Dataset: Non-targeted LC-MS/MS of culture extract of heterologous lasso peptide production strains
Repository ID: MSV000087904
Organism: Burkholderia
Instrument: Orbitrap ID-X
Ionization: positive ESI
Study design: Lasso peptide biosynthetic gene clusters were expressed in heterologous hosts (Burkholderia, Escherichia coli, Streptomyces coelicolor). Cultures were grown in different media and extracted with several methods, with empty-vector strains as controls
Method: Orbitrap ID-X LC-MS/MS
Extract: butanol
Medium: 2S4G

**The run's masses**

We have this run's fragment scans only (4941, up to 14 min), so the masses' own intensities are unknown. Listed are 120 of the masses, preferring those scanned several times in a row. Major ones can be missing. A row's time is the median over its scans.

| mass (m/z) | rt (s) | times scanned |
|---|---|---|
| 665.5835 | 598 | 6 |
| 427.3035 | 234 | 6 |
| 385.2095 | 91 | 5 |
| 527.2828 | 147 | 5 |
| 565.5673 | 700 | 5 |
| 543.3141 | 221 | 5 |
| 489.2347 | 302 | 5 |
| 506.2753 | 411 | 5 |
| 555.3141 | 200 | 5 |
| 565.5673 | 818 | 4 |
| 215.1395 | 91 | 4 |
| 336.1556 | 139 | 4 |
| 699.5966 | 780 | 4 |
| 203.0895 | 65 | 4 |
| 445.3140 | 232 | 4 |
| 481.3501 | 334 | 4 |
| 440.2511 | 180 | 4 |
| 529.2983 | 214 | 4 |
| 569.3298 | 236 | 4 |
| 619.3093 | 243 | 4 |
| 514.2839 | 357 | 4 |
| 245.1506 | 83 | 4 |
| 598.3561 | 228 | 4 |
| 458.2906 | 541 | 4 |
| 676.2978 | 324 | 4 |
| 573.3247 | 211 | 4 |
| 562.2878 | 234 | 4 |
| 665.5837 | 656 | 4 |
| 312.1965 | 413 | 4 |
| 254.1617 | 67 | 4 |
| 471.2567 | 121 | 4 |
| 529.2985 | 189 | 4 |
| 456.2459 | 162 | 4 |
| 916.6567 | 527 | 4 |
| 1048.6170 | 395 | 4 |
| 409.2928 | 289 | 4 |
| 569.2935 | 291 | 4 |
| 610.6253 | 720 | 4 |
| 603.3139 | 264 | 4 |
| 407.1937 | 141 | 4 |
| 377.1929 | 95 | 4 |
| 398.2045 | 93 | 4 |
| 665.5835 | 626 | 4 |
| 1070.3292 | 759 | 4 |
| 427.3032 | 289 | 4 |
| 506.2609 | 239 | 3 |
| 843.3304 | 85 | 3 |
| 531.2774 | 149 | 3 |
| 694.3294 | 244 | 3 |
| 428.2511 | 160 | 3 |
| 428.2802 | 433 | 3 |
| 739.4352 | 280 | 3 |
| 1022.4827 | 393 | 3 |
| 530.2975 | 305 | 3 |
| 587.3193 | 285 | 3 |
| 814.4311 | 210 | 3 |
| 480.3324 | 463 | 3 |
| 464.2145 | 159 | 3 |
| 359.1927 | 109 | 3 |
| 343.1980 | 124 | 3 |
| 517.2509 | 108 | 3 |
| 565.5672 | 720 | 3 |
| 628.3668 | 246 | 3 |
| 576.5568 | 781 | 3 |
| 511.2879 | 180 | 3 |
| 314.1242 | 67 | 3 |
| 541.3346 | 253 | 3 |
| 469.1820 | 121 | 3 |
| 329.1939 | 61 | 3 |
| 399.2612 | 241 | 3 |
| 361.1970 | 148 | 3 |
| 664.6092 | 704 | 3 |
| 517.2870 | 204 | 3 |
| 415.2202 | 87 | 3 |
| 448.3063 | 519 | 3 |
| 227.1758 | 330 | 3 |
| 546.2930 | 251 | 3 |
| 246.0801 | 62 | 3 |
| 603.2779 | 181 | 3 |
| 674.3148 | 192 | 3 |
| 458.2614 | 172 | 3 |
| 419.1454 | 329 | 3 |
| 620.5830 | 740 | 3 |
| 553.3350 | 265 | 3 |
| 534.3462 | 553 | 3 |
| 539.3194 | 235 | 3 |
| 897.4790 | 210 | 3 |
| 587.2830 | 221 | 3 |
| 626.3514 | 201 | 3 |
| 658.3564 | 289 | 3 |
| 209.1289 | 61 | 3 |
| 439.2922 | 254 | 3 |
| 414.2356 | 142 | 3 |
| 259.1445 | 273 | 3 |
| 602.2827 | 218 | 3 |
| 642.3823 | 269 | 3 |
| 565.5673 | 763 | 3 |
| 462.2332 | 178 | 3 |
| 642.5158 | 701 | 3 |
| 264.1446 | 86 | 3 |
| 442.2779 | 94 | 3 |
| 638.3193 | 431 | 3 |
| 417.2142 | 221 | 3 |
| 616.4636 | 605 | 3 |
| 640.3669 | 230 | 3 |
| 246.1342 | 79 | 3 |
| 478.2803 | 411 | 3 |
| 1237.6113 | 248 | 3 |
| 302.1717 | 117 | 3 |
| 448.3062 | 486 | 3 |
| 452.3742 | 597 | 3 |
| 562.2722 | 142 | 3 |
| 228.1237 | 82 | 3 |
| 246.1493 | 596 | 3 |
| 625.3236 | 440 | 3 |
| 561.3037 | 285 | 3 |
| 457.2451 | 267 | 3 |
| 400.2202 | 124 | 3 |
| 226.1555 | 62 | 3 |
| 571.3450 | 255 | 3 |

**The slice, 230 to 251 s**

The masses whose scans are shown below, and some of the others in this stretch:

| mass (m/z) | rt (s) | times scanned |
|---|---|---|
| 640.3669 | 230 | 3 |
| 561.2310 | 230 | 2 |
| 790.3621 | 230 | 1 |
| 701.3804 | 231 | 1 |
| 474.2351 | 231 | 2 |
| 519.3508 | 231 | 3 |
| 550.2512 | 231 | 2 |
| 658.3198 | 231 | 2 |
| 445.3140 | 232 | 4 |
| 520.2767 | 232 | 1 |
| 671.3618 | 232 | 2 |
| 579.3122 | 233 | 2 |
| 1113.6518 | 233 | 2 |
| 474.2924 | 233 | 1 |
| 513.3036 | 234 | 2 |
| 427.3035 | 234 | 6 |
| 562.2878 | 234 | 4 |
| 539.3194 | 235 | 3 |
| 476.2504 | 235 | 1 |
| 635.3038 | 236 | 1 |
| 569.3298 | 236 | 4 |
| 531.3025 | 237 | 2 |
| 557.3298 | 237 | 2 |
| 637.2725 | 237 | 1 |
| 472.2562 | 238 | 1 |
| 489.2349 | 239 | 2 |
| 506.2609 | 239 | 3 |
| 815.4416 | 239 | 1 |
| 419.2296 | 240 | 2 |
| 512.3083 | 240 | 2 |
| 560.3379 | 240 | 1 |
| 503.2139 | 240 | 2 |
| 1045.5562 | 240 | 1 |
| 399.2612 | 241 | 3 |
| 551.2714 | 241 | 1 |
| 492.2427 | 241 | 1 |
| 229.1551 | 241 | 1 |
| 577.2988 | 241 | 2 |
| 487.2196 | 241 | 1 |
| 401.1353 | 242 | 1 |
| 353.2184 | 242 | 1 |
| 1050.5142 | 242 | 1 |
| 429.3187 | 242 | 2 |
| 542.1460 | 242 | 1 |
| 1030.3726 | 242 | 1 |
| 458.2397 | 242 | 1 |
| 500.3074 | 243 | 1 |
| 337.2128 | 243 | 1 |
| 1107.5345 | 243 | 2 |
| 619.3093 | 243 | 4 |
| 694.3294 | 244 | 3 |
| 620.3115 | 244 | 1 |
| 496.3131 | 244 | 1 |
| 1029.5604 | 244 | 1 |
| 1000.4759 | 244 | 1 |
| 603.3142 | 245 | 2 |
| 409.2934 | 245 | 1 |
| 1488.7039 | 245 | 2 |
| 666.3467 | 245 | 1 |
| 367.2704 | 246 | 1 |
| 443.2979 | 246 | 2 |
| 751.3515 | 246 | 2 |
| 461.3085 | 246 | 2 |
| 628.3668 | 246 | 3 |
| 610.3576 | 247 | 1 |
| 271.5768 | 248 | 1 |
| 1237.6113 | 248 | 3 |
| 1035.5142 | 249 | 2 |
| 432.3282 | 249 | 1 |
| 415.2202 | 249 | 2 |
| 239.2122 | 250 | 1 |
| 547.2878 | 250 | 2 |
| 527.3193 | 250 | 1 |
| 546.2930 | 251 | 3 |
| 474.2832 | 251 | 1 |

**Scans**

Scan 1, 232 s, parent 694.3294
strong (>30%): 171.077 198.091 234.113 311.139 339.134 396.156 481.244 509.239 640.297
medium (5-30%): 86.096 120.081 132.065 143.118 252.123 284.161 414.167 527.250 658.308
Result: Losses from the precursor: 2 H2O to 658.308, 3 H2O to 640.297. Low-mass fragments fit 171.077 C7H11N2O3+, 143.118 C7H15N2O+, 132.065 C5H10NO3+, 120.081 C8H10N+, 86.096 C5H12N+. Commonly read as 86.096 (leucine or isoleucine immonium), though other structures fit. Ranked ion formulas (unconfirmed): C32H48N5O12+, score 0.21. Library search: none.

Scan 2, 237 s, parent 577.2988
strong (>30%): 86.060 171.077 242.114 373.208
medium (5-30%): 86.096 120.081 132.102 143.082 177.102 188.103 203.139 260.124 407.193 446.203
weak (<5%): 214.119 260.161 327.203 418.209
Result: C27H41N6O8+; most likely C27H40N6O8 as [M+H]+. No structure assigned. Estimated probability 0.95. Class: Carboxylic acids and derivatives.
Peak assignments:
446.203: C21H28N5O6+
418.209: C20H28N5O5+
407.193: C19H27N4O6+
373.208: C16H29N4O6+
260.124: C10H18N3O5+
242.114: C10H16N3O4+
214.119: C9H16N3O3+
203.139: C9H19N2O3+
188.103: C7H14N3O3+
177.102: C10H13N2O+
171.077: C7H11N2O3+
143.082: C6H11N2O2+
132.102: C6H14NO2+
120.081: C8H10N+
86.096: C5H12N+
86.060: C4H8NO+

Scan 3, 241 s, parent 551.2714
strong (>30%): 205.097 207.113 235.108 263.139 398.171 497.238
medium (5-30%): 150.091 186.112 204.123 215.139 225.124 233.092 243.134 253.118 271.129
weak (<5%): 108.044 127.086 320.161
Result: Losses from the precursor: 3 H2O to 497.238. Low-mass fragments fit 150.091 C9H12NO+. Ranked ion formulas (unconfirmed): C26H39N4O9+, score 0.26. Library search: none.

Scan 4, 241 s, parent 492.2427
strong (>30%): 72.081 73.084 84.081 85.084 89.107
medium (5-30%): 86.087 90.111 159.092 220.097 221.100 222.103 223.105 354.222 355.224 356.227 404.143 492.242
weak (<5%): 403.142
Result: Low-mass fragments fit 159.092 C10H11N2+, 89.107 C4H13N2+, 84.081 C5H10N+, 72.081 C4H10N+. Commonly read as 84.081 (lysine or pipecolate immonium), though other structures fit. No formula scored well. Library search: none.

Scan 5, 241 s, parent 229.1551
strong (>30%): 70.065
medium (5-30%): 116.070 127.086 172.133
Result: Ion formula C11H21N2O3+; adduct and structure open. Estimated probability 1.00. Class: Carboxylic acids and derivatives. May be an in-source fragment.
Peak assignments:
172.133: C9H18NO2+ loss of C2H3NO
127.086: C6H11N2O+
116.070: C5H10NO2+
70.065: C4H8N+

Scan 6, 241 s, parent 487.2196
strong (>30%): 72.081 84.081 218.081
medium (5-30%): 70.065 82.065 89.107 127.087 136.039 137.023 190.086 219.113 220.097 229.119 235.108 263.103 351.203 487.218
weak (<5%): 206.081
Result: C24H31N4O7+; most likely C24H30N4O7 as [M+H]+. No structure assigned. Estimated probability 0.95. Class: Benzene and substituted derivatives.
Peak assignments:
487.218: C24H31N4O7+ (precursor)
351.203: C17H27N4O4+
263.103: C13H15N2O4+
235.108: C12H15N2O3+
229.119: C10H17N2O4+
220.097: C12H14NO3+
219.113: C12H15N2O2+
218.081: C12H12NO3+
206.081: C11H12NO3+
190.086: C11H12NO2+
137.023: C7H5O3+
136.039: C7H6NO2+
127.087: C6H11N2O+
89.107: C4H13N2+
84.081: C5H10N+
82.065: C5H8N+
72.081: C4H10N+
70.065: C4H8N+

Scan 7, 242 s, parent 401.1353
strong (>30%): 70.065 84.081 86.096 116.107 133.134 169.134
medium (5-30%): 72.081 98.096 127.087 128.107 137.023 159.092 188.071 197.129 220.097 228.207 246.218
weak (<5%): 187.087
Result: Low-mass fragments fit 169.134 C9H17N2O+, 159.092 C10H11N2+, 133.134 C6H17N2O+, 128.107 C7H14NO+, 127.087 C6H11N2O+, 116.107 C6H14NO+, 98.096 C6H12N+, 86.096 C5H12N+, 84.081 C5H10N+, 72.081 C4H10N+, 70.065 C4H8N+. Commonly read as 86.096 (leucine or isoleucine immonium), 84.081 (lysine or pipecolate immonium), 70.065 (proline immonium), though other structures fit. Ranked ion formulas (unconfirmed): C20H21N2O7+, score 0.35; C15H26N2NaO7S+, score 0.09. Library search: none.

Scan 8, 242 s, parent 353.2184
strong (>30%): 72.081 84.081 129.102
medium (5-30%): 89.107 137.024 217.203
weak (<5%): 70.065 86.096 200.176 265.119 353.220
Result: C17H29N4O4+; most likely C17H28N4O4 as [M+H]+. No structure assigned. Estimated probability 0.99. Class: Carboxylic acids and derivatives.
Possible structures for C17H28N4O4 [M+H]+ (probability):
0.13 NCCCCNC(=O)C(N)CCCCNC(=O)c1cccc(O)c1O (in silico)
0.87 something else
Peak assignments:
353.220: C17H29N4O4+ (precursor)
217.203: C10H25N4O+
200.176: C10H22N3O+
137.024: C7H5O3+
129.102: C6H13N2O+
89.107: C4H13N2+
84.081: C5H10N+
72.081: C4H10N+

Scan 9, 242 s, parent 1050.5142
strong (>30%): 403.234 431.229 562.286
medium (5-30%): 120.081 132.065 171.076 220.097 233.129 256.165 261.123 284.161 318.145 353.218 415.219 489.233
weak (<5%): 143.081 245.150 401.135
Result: Low-mass fragments fit 171.076 C7H11N2O3+, 132.065 C5H10NO3+, 120.081 C8H10N+. No formula scored well. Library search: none.

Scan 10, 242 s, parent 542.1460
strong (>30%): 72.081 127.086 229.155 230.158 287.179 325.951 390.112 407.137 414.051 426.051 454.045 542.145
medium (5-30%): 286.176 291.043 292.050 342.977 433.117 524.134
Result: Losses from the precursor: H2O to 524.134. Low-mass fragments fit 127.086 C6H11N2O+, 72.081 C4H10N+. No formula scored well. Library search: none.

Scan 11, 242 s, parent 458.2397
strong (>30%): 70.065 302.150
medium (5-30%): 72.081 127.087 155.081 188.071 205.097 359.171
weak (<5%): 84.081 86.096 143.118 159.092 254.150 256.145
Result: C23H32N5O5+; most likely C23H31N5O5 as [M+H]+. No structure assigned. Estimated probability 1.00. Class: Polypeptides.
Possible structures for C23H31N5O5 [M+H]+ (probability):
0.20 CC(C)C(N)C(=O)NCC(=O)N1CCCC1C(=O)NC(Cc1c[nH]c2ccccc12)C(=O)O (in silico)
0.80 something else
Peak assignments:
359.171: C18H23N4O4+ loss of C5H9NO
302.150: C16H20N3O3+
205.097: C11H13N2O2+
188.071: C11H10NO2+
155.081: C7H11N2O2+
127.087: C6H11N2O+
72.081: C4H10N+
70.065: C4H8N+

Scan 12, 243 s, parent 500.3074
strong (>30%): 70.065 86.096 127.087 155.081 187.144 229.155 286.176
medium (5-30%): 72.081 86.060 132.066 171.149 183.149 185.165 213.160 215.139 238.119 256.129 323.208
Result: C23H42N5O7+; most likely C23H41N5O7 as [M+H]+. No structure assigned. Estimated probability 0.98. Class: Polypeptides.
Peak assignments:
286.176: C13H24N3O4+
256.129: C11H18N3O4+
238.119: C11H16N3O3+
229.155: C11H21N2O3+
215.139: C10H19N2O3+
213.160: C11H21N2O2+
187.144: C9H19N2O2+
185.165: C10H21N2O+
183.149: C10H19N2O+
171.149: C9H19N2O+
155.081: C7H11N2O2+
132.066: C5H10NO3+
127.087: C6H11N2O+
86.096: C5H12N+
86.060: C4H8NO+
72.081: C4H10N+
70.065: C4H8N+

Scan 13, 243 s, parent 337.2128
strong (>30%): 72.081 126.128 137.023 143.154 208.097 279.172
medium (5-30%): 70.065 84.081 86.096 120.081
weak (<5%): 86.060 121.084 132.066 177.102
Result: Best ion formula, uncertain: C18H29N2O4+. This ion alone may not settle the call. Estimated probability 0.65.
Peak assignments:
208.097: C11H14NO3+
143.154: C8H19N2+
137.023: C7H5O3+
126.128: C8H16N+
120.081: C8H10N+
86.096: C5H12N+
86.060: C4H8NO+
84.081: C5H10N+
72.081: C4H10N+
70.065: C4H8N+

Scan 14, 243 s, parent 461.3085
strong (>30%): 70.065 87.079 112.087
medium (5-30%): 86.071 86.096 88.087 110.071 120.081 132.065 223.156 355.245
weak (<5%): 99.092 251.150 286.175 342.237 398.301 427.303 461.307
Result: Best ion formula, uncertain: C20H41N6O6+. This ion alone may not settle the call. Estimated probability 0.83.
Peak assignments:
461.307: C20H41N6O6+ (precursor)
355.245: C16H31N6O3+
223.156: C11H19N4O+
132.065: C5H10NO3+
120.081: C8H10N+
112.087: C5H10N3+
110.071: C5H8N3+
99.092: C5H11N2+
88.087: C3H10N3+
86.096: C5H12N+
86.071: C3H8N3+
70.065: C4H8N+

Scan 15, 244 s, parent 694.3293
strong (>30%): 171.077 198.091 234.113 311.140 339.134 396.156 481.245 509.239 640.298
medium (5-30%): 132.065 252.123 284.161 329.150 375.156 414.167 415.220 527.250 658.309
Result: Best ion formula, uncertain: C30H49N5NaO12+. This ion alone may not settle the call. Estimated probability 0.75.
Peak assignments:
481.245: C25H37O9+
396.156: C9H26N5O12+
339.134: C19H19N2O4+
329.150: C18H21N2O4+
311.140: C18H19N2O3+
284.161: C13H22N3O4+
252.123: C13H18NO4+
234.113: C13H16NO3+
198.091: C13H12NO+
132.065: C5H10NO3+

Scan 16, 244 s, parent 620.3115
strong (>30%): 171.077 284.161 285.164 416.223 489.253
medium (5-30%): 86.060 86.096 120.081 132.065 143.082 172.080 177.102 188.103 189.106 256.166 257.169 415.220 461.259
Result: C29H43N6O9+; most likely C29H42N6O9 as [M+H]+. No structure assigned. Estimated probability 0.87. Class: Carboxylic acids and derivatives. What was isolated is the M+1 isotope of that ion.

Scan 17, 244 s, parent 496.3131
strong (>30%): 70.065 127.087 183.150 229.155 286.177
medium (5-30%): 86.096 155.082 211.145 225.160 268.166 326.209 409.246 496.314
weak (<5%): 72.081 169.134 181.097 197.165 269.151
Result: C24H42N5O6+; most likely C24H41N5O6 as [M+H]+. No structure assigned. Estimated probability 0.99. Class: Polypeptides.
Peak assignments:
496.314: C24H42N5O6+ (precursor)
409.246: C20H33N4O5+ loss of C4H9NO
326.209: C16H28N3O4+
286.177: C13H24N3O4+
268.166: C13H22N3O3+
229.155: C11H21N2O3+
225.160: C12H21N2O2+
211.145: C11H19N2O2+
183.150: C10H19N2O+
181.097: C9H13N2O2+
169.134: C9H17N2O+
155.082: C7H11N2O2+
127.087: C6H11N2O+
86.096: C5H12N+
70.065: C4H8N+

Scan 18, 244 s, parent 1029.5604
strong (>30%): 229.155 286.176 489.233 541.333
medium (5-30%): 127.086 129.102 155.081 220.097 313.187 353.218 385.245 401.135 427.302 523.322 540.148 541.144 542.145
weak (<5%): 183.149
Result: Low-mass fragments fit 155.081 C7H11N2O2+, 129.102 C6H13N2O+, 127.086 C6H11N2O+. No formula scored well. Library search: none.

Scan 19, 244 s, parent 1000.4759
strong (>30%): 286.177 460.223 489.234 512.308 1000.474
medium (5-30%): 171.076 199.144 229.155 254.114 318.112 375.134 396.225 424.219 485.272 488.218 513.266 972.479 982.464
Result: Losses from the precursor: H2O to 982.464, CO to 972.479. Low-mass fragments fit 171.076 C7H11N2O3+. No formula scored well. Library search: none.

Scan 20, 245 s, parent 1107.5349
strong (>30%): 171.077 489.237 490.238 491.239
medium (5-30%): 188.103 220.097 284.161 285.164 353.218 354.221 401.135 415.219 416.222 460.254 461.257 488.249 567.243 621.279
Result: Low-mass fragments fit 171.077 C7H11N2O3+. No formula scored well. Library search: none.

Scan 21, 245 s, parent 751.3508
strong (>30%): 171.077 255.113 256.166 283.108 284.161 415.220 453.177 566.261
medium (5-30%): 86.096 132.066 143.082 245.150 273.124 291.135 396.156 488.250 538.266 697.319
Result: Low-mass fragments fit 171.077 C7H11N2O3+, 143.082 C6H11N2O2+, 132.066 C5H10NO3+, 86.096 C5H12N+. No formula scored well. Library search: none.

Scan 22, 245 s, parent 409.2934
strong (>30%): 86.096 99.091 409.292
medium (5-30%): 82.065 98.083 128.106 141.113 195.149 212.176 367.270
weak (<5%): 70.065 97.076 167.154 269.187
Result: Ion formula C20H37N6O3+; adduct and structure open. Estimated probability 0.98. Class: Carboxylic acids and derivatives.
Peak assignments:
409.292: C20H37N6O3+ (precursor)
367.270: C19H35N4O3+ loss of CH2N2
212.176: C11H22N3O+
195.149: C11H19N2O+
167.154: C10H19N2+
141.113: C6H13N4+
128.106: C7H14NO+
99.091: C5H11N2+
86.096: C5H12N+
82.065: C5H8N+

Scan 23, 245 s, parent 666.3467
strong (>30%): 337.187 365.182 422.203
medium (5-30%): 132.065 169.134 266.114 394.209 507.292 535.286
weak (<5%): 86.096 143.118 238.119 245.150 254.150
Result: Best ion formula, uncertain: C30H48N7O10+. This ion alone may not settle the call. Estimated probability 0.51.
Peak assignments:
535.286: C25H39N6O7+
266.114: C12H16N3O4+
169.134: C9H17N2O+
132.065: C5H10NO3+

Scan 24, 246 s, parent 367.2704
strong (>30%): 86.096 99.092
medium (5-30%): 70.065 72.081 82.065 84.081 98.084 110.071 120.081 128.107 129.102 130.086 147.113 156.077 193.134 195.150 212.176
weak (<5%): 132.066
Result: Low-mass fragments fit 156.077 C6H10N3O2+, 147.113 C6H15N2O2+, 130.086 C6H12NO2+, 129.102 C6H13N2O+, 128.107 C7H14NO+, 120.081 C8H10N+, 110.071 C5H8N3+, 99.092 C5H11N2+, 86.096 C5H12N+, 84.081 C5H10N+, 82.065 C5H8N+, 72.081 C4H10N+, 70.065 C4H8N+. Commonly read as 86.096 (leucine or isoleucine immonium), 84.081 (lysine or pipecolate immonium), 70.065 (proline immonium), though other structures fit. Ranked ion formulas (unconfirmed): C19H35N4O3+, score 0.47. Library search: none.

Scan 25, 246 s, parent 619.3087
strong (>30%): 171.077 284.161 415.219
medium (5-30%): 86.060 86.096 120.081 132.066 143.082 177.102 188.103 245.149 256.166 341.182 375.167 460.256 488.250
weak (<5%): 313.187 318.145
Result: C29H43N6O9+; most likely C29H42N6O9 as [M+H]+. No structure assigned. Estimated probability 1.00. Class: Carboxylic acids and derivatives.
Possible structures for C29H42N6O9 [M+H]+ (probability):
0.12 CC(C)CC(NC(=O)CNC(=O)C1CC(O)CN1C(=O)C(Cc1ccccc1)NC(=O)CN)C(=O)N1CC(O)CC1C(=O)O (in silico)
0.03 CCC(C)C(NC(=O)CNC(=O)C1CC(O)CN1C(=O)C(Cc1ccccc1)NC(=O)CN)C(=O)N1CC(O)CC1C(=O)O (in silico)
0.85 something else
Peak assignments:
488.250: C24H34N5O6+
415.219: C18H31N4O7+
375.167: C18H23N4O5+
341.182: C15H25N4O5+
313.187: C14H25N4O4+
284.161: C13H22N3O4+
256.166: C12H22N3O3+
245.149: C11H21N2O4+
188.103: C7H14N3O3+
177.102: C10H13N2O+
171.077: C7H11N2O3+
143.082: C6H11N2O2+
132.066: C5H10NO3+
120.081: C8H10N+
86.096: C5H12N+
86.060: C4H8NO+

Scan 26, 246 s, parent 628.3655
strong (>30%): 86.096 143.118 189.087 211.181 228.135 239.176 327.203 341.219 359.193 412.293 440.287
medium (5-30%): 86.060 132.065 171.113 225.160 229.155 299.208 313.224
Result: C28H50N7O9+; most likely C28H49N7O9 as [M+H]+. No structure assigned. Estimated probability 0.95.
Peak assignments:
412.293: C20H38N5O4+
359.193: C15H27N4O6+
341.219: C16H29N4O4+
327.203: C15H27N4O4+
313.224: C15H29N4O3+
299.208: C14H27N4O3+
239.176: C13H23N2O2+
229.155: C11H21N2O3+
228.135: C10H18N3O3+
225.160: C12H21N2O2+
211.181: C12H23N2O+
189.087: C7H13N2O4+
171.113: C8H15N2O2+
143.118: C7H15N2O+
132.065: C5H10NO3+
86.096: C5H12N+
86.060: C4H8NO+

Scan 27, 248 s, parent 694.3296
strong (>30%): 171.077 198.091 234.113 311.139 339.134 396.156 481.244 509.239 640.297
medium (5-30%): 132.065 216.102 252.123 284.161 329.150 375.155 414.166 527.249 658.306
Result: Losses from the precursor: 2 H2O to 658.306, 3 H2O to 640.297. Low-mass fragments fit 132.065 C5H10NO3+. No formula scored well. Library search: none.

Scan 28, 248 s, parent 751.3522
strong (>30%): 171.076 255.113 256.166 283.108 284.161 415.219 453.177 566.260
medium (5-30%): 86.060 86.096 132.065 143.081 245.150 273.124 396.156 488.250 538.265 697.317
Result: Low-mass fragments fit 171.076 C7H11N2O3+, 143.081 C6H11N2O2+, 132.065 C5H10NO3+, 86.096 C5H12N+, 86.060 C4H8NO+. No formula scored well. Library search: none.

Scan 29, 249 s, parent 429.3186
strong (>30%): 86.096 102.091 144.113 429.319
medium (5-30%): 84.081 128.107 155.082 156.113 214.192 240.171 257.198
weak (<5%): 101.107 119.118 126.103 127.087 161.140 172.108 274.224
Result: C20H41N6O4+; most likely C20H40N6O4 as [M+H]+. No structure assigned. Estimated probability 1.00.
Possible structures for C20H40N6O4 [M+H]+ (probability):
0.19 Acetyl-leucyl-leucyl-argininol, CC(=O)NC(CC(C)C)C(=O)NC(CC(C)C)C(=O)NC(CO)CCCNC(=N)N
0.10 Acetyl-leucyl-isoleucyl-argininol, CCC(C)C(NC(=O)C(CC(C)C)NC(C)=O)C(=O)NC(CO)CCCNC(=N)N
0.71 something else
Peak assignments:
429.319: C20H41N6O4+ (precursor)
257.198: C12H25N4O2+
240.171: C12H22N3O2+
214.192: C11H24N3O+
172.108: C7H14N3O2+
161.140: C6H17N4O+
156.113: C7H14N3O+
155.082: C7H11N2O2+
144.113: C6H14N3O+
128.107: C7H14NO+
126.103: C6H12N3+
102.091: C5H12NO+
101.107: C5H13N2+
86.096: C5H12N+
84.081: C5H10N+

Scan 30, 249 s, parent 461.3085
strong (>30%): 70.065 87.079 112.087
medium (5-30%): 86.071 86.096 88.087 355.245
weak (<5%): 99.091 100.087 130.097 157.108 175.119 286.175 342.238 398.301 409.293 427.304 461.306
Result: Best ion formula, uncertain: C20H41N6O6+. This ion alone may not settle the call. Estimated probability 0.88.
Peak assignments:
461.306: C20H41N6O6+ (precursor)
355.245: C16H31N6O3+
112.087: C5H10N3+
99.091: C5H11N2+
88.087: C3H10N3+
86.096: C5H12N+
86.071: C3H8N3+
70.065: C4H8N+

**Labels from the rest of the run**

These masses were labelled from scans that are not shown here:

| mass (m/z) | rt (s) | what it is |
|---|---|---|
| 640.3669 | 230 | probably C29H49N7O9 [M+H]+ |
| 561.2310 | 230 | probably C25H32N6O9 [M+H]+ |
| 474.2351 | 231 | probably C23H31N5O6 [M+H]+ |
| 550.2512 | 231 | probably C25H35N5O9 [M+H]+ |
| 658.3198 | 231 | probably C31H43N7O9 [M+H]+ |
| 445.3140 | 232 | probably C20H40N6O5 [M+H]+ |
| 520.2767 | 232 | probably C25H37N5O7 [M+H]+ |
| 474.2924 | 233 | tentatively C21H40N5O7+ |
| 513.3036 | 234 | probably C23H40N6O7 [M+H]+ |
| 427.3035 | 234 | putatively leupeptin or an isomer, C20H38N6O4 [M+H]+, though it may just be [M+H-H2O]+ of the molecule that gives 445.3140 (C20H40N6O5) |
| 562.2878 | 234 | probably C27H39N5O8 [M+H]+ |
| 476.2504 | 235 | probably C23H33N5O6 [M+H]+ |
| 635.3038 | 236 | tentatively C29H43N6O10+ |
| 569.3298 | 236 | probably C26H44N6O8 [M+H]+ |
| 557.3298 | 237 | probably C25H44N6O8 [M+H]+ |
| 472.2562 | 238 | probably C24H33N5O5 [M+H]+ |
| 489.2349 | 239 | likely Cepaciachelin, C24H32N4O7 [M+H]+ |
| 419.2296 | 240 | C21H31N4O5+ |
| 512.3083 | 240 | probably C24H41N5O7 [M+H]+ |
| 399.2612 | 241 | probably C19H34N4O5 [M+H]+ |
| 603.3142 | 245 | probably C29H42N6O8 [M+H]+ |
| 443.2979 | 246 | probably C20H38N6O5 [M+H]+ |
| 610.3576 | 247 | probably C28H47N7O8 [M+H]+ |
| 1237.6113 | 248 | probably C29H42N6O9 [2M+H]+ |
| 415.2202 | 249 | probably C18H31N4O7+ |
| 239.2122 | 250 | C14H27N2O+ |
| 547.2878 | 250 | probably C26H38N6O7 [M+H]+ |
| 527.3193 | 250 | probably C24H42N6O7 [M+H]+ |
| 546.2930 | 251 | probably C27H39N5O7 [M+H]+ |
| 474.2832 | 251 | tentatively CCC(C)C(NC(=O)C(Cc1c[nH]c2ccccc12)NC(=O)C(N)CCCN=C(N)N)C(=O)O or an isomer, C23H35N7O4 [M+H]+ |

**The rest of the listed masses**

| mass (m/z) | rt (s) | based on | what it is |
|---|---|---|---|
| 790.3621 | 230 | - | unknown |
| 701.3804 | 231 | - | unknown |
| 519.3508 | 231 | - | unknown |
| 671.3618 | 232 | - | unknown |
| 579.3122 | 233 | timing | probably [M+Na]+ of the molecule that gives 557.3298 (C25H44N6O8) |
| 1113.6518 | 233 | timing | probably [2M+H]+ of the molecule that gives 557.3298 (C25H44N6O8) |
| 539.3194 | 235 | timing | probably [M+H-H2O]+ of the molecule that gives 557.3298 (C25H44N6O8) |
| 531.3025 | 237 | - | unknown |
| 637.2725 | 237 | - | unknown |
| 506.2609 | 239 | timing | probably [M+NH4]+ of the molecule that gives 489.2349 (likely Cepaciachelin) |
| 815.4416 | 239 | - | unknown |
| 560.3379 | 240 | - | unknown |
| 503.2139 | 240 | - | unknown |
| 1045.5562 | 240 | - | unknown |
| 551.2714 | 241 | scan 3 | unknown |
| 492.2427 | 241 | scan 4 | unknown |
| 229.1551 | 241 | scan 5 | C11H21N2O3+ |
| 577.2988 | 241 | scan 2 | probably C27H40N6O8 [M+H]+ |
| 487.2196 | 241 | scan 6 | probably C24H30N4O7 [M+H]+ |
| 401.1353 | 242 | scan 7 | unknown |
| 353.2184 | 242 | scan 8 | probably C17H28N4O4 [M+H]+ |
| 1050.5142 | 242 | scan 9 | unknown |
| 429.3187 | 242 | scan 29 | probably C20H40N6O4 [M+H]+ |
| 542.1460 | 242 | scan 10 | unknown |
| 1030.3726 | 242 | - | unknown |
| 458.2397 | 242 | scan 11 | probably C23H31N5O5 [M+H]+ |
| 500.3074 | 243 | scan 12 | probably C23H41N5O7 [M+H]+ |
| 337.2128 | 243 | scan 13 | tentatively C18H29N2O4+ |
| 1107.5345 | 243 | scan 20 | unknown |
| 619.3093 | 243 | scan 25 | probably C29H42N6O9 [M+H]+ |
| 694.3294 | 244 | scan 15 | tentatively C30H49N5NaO12+ |
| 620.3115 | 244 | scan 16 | perhaps an isotope peak of C29H43N6O9+ |
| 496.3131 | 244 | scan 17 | probably C24H41N5O6 [M+H]+ |
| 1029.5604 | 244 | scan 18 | unknown |
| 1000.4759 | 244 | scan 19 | unknown |
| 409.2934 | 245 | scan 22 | C20H37N6O3+ |
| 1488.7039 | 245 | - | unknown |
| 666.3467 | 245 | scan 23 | tentatively C30H48N7O10+ |
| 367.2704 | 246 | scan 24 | unknown |
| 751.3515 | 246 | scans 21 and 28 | unknown |
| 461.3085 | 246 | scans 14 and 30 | tentatively C20H41N6O6+ |
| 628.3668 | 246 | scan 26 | probably C28H49N7O9 [M+H]+ |
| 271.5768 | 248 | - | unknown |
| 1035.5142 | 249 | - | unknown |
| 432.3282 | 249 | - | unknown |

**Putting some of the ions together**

- At 237 s, 4 masses probably come from one molecule, C25H44N6O8: 557.3298 [M+H]+, 579.3122 [M+Na]+, 539.3194 [M+H-H2O]+ and 1113.6518 [2M+H]+.
- At 239 s, 2 masses probably come from one molecule, likely Cepaciachelin (C24H32N4O7): 489.2349 [M+H]+ and 506.2609 [M+NH4]+.